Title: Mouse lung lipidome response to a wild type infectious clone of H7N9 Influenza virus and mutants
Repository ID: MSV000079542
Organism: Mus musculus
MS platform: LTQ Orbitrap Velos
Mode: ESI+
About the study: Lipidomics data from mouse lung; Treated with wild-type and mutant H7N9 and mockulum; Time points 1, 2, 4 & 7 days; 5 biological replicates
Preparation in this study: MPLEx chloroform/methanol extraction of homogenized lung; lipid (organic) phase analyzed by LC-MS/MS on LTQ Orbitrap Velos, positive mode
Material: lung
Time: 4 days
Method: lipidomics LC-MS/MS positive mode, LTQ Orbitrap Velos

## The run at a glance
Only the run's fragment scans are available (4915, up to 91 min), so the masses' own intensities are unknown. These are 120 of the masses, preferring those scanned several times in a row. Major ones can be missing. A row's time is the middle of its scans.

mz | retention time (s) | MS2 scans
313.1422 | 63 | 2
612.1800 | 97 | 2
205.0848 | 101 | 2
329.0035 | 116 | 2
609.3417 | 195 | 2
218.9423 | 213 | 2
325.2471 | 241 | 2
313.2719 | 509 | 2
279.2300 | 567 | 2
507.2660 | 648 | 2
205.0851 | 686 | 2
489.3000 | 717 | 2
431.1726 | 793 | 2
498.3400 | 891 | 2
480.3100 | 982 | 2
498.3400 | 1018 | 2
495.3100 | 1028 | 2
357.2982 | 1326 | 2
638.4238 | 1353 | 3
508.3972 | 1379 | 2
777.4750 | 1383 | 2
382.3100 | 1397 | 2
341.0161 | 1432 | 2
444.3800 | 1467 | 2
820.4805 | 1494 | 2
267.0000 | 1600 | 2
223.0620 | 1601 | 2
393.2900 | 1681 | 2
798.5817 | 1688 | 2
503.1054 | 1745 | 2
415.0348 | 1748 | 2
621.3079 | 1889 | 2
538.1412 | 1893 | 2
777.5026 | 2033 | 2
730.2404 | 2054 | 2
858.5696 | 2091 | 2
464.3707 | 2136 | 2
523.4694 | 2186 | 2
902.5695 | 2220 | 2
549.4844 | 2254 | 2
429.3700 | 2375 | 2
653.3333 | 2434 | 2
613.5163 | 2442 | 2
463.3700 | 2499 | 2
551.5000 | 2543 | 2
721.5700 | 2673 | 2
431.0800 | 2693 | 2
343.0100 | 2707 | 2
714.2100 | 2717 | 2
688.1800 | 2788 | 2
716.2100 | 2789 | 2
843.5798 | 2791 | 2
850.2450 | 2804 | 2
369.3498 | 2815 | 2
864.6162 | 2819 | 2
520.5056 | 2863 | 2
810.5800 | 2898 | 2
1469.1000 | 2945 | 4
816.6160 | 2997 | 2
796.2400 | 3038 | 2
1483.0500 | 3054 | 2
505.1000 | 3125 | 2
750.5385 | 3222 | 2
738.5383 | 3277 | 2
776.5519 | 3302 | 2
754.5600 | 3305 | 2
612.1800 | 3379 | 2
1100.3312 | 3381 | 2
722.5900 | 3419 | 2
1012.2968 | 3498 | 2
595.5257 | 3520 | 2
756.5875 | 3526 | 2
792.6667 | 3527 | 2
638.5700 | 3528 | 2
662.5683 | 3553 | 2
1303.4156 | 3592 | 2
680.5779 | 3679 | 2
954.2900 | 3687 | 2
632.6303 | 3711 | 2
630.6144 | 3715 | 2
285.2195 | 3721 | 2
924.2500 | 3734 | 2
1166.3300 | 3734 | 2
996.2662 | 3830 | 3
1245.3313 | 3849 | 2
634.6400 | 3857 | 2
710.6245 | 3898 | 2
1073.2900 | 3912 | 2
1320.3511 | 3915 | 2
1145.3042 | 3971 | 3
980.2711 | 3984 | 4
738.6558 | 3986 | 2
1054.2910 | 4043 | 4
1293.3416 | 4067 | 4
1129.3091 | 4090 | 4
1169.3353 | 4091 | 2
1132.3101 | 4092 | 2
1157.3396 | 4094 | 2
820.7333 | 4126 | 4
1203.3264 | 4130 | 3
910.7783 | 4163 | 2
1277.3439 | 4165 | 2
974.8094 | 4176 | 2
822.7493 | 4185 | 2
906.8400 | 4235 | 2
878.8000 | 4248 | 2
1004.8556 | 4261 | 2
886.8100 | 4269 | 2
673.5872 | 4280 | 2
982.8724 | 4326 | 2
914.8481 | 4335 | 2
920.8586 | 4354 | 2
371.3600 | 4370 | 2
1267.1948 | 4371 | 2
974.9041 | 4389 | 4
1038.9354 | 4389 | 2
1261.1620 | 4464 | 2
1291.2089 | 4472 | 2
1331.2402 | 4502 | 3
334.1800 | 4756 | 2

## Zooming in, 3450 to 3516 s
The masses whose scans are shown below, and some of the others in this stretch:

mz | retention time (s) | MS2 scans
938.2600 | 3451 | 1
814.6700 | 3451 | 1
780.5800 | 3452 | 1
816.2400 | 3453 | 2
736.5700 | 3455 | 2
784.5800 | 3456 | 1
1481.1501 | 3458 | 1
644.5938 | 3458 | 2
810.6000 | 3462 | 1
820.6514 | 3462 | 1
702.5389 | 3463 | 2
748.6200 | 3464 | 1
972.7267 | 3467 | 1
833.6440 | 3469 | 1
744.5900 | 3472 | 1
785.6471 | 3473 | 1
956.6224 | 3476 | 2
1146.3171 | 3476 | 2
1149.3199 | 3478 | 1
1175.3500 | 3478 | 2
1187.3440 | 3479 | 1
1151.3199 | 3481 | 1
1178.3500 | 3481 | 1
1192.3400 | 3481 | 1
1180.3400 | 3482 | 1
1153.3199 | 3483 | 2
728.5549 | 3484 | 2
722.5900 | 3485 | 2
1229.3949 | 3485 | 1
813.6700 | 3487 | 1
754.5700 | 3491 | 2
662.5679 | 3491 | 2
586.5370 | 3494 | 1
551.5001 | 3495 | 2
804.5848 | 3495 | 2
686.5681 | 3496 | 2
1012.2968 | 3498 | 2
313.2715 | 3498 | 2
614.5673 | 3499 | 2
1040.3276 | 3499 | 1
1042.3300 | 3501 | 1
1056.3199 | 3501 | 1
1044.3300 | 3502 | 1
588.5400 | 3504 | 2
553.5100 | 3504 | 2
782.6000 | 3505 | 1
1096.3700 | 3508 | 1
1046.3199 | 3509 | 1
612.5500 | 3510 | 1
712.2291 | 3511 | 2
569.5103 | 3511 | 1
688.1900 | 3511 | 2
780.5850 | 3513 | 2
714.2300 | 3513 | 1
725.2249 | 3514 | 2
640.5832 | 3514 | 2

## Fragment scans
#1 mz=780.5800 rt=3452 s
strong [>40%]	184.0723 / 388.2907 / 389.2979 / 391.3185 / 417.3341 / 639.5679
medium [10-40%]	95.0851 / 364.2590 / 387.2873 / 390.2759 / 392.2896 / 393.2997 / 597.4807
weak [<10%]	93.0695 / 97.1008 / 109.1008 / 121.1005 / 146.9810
Low-mass fragments fit 121.1005 C9H13+, 109.1008 C8H13+, 97.1008 C7H13+, 95.0851 C7H11+, 93.0695 C7H9+. No confident formula. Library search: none.

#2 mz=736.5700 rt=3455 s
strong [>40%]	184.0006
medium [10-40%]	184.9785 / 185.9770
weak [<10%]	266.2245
Ranked ion formulas (unconfirmed): C40H84NO6P2+, score 0.15. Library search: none.

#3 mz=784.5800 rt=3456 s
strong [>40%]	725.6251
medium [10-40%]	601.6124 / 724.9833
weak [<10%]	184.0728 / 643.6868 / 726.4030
Tentative composition C44H83NO8P+. This scan alone may not settle the call. Some main peaks are unassigned, so the spectrum may be mixed.

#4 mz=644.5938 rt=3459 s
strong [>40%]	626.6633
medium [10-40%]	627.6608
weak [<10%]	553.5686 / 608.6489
Likely inorganic or metal-containing ion.

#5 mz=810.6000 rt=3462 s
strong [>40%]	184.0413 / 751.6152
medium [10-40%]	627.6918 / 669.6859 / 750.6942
Tentative composition C46H85NO8P+. This scan alone may not settle the call. Some main peaks are unassigned, so the spectrum may be mixed.

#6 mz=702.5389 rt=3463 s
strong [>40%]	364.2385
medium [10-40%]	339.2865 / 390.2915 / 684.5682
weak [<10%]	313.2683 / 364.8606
Composition C39H77NO7P+; not identified further. Class: Glycerophospholipids. This scan alone may not settle the call.
Annotated peaks:
339.2865: C21H39O3+

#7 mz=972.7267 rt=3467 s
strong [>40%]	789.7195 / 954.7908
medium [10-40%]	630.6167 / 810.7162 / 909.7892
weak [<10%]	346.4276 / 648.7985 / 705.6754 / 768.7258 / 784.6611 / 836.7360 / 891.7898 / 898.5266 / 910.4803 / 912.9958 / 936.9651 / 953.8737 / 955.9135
Tentative composition C54H102NO13+.

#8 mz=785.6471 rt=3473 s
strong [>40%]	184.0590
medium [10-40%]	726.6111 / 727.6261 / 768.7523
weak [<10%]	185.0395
Tentative composition C45H90N2O6P+.

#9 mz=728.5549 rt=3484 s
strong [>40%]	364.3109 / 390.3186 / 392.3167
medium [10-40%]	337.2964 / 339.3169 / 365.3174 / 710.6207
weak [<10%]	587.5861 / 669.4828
Tentative composition C41H79NO7P+. This scan alone may not settle the call.
Annotated peaks:
669.4828: C38H70O7P+ (C3H9N lost)

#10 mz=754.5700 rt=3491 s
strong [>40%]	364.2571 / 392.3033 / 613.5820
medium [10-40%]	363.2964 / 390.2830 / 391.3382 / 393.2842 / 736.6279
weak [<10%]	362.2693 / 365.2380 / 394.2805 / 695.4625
Tentative composition C43H81NO7P+. This scan alone may not settle the call.

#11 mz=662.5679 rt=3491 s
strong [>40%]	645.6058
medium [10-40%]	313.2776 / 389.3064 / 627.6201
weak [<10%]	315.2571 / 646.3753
Tentative composition C41H76NO5+. Some main peaks are unassigned, so the spectrum may be mixed.

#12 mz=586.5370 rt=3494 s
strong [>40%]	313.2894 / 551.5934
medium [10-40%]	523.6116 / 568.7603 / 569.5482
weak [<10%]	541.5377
Tentative composition C35H72NO5+. This scan alone may not settle the call. Some main peaks are unassigned, so the spectrum may be mixed.

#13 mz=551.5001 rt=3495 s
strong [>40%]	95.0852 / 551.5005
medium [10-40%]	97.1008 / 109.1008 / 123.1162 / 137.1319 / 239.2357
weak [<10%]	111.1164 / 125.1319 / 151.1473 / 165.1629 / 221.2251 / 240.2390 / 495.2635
Composition C35H67O4+; not identified further. Class: Glycerolipids.
Annotated peaks:
95.0852: C7H11+
97.1008: C7H13+
109.1008: C8H13+
111.1164: C8H15+
123.1162: C9H15+
125.1319: C9H17+
137.1319: C10H17+
151.1473: C11H19+
165.1629: C12H21+
221.2251: C16H29+
239.2357: C16H31O+
551.5005: precursor

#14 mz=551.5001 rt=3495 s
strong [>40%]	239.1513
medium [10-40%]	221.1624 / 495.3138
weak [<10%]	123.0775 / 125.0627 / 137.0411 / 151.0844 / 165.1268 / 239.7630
Composition C35H67O4+; not identified further. This scan alone may not settle the call.

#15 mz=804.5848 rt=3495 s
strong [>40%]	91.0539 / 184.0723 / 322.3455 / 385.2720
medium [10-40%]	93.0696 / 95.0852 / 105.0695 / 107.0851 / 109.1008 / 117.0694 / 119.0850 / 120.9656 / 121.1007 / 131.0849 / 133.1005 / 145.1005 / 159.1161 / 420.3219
Composition C47H83NO7P+; not identified further.
Annotated peaks:
91.0539: C7H7+
93.0696: C7H9+
95.0852: C7H11+
105.0695: C8H9+
107.0851: C8H11+
109.1008: C8H13+
117.0694: C9H9+
119.0850: C9H11+
121.1007: C9H13+
131.0849: C10H11+
133.1005: C10H13+
145.1005: C11H13+
159.1161: C12H15+
184.0723: C5H15NO4P+
322.3455: C22H44N+
385.2720: C25H37O3+
420.3219: C22H47NO4P+

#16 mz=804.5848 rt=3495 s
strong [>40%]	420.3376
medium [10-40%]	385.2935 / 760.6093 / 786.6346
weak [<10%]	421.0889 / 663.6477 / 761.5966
Composition C47H83NO7P+; not identified further. Class: Glycerophospholipids. This scan alone may not settle the call.

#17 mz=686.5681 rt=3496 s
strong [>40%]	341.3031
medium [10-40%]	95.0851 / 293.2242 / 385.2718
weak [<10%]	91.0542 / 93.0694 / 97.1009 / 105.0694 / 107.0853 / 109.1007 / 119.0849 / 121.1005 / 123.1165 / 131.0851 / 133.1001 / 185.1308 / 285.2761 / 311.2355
Lipid DG 18:0_22:6 (C43H72O5, [M+NH4]+), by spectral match.
Annotated peaks:
91.0542: C7H7+
93.0694: C7H9+
95.0851: C7H11+
97.1009: C7H13+
105.0694: C8H9+
107.0853: C8H11+
109.1007: C8H13+
119.0849: C9H11+
121.1005: C9H13+
123.1165: C9H15+
131.0851: C10H11+
133.1001: C10H13+
185.1308: C14H17+
285.2761: C18H37O2+
293.2242: C22H29+
311.2355: C22H31O+
341.3031: C21H41O3+
385.2718: C25H37O3+

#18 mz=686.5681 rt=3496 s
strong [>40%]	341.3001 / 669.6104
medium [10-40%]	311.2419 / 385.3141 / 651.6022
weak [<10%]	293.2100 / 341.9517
Composition C43H76NO5+; not identified further. This scan alone may not settle the call. Some main peaks are unassigned, so the spectrum may be mixed.

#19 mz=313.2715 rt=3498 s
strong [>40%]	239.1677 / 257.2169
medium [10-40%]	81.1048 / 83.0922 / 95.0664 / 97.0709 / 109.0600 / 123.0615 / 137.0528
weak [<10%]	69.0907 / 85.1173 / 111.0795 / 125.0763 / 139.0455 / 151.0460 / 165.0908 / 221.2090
Composition C19H37O3+; not identified further. This scan alone may not settle the call. Some main peaks are unassigned, so the spectrum may be mixed.

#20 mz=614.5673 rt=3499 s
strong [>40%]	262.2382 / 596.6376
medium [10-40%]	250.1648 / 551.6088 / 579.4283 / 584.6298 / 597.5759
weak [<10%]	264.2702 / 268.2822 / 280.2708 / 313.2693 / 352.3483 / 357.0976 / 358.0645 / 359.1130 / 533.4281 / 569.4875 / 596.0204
Tentative composition C37H76NO5+. Some main peaks are unassigned, so the spectrum may be mixed.

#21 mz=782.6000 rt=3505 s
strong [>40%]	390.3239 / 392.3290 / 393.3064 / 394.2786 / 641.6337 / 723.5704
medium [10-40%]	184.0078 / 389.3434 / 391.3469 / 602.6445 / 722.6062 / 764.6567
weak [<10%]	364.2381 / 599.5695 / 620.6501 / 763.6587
Tentative composition C45H85NO7P+.

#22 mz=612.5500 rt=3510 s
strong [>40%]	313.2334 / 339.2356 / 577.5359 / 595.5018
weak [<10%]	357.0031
Tentative composition C37H74NO5+. This scan alone may not settle the call. Some main peaks are unassigned, so the spectrum may be mixed.

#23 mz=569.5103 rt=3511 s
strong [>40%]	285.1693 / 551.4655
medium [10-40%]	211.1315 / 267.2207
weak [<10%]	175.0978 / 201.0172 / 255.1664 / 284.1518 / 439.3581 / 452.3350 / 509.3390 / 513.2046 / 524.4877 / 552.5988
Tentative composition C35H69O5+.

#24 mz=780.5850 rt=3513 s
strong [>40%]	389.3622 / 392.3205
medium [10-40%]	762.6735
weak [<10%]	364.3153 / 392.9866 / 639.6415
Tentative composition C45H83NO7P+.
Annotated peaks:
389.3622: C23H49O4+

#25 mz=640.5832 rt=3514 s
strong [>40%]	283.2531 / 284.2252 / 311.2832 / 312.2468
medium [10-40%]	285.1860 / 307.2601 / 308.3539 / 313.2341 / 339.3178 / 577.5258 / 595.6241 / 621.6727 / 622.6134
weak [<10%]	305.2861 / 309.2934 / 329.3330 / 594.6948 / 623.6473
Tentative composition C39H78NO5+. This scan alone may not settle the call.

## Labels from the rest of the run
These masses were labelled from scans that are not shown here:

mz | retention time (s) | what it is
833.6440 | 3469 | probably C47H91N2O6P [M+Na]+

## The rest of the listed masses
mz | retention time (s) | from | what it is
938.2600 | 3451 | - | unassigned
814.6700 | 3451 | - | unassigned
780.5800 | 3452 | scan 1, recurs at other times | unassigned (perhaps background, or a peak's tail)
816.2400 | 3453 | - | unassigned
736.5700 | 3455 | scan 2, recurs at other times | unassigned (perhaps background, or a peak's tail)
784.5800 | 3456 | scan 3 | tentatively C44H83NO8P+ (the spectrum may be mixed)
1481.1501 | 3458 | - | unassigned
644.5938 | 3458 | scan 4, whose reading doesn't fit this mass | unassigned
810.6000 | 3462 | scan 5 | tentatively C46H85NO8P+ (the spectrum may be mixed)
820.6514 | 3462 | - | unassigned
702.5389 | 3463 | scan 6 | probably C39H77NO7P+
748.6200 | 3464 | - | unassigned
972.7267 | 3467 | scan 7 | tentatively C54H102NO13+
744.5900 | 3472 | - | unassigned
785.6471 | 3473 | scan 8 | tentatively C45H90N2O6P+
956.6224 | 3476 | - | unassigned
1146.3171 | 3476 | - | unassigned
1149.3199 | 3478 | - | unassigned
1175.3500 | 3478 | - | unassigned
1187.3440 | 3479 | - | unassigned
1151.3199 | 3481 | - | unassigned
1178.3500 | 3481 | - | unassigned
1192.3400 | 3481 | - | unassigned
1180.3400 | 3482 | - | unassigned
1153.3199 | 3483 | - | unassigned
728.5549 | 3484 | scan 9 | tentatively C41H79NO7P+
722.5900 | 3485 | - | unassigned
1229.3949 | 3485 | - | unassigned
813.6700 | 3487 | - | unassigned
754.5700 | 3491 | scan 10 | tentatively C43H81NO7P+
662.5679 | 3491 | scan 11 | tentatively C41H76NO5+ (the spectrum may be mixed)
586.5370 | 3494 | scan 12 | tentatively C35H72NO5+ (the spectrum may be mixed)
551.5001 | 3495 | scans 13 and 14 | C35H67O4+
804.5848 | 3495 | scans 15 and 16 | C47H83NO7P+
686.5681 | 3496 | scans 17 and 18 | putatively DG 18:0_22:6, C43H72O5 [M+NH4]+
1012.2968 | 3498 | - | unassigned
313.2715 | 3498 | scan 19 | probably C19H37O3+ (the spectrum may be mixed)
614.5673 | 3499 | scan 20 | tentatively C37H76NO5+ (the spectrum may be mixed)
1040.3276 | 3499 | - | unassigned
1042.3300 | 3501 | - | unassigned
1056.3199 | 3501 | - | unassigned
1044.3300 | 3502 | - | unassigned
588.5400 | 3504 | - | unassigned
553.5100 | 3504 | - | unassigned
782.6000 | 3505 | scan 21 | tentatively C45H85NO7P+
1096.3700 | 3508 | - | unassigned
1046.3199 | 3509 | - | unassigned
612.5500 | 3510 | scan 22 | tentatively C37H74NO5+ (the spectrum may be mixed)
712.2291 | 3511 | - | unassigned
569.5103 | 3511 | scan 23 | tentatively C35H69O5+
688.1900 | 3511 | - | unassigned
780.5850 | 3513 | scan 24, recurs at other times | tentatively C45H83NO7P+ (perhaps background, or a peak's tail)
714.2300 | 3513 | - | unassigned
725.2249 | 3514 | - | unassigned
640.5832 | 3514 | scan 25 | tentatively C39H78NO5+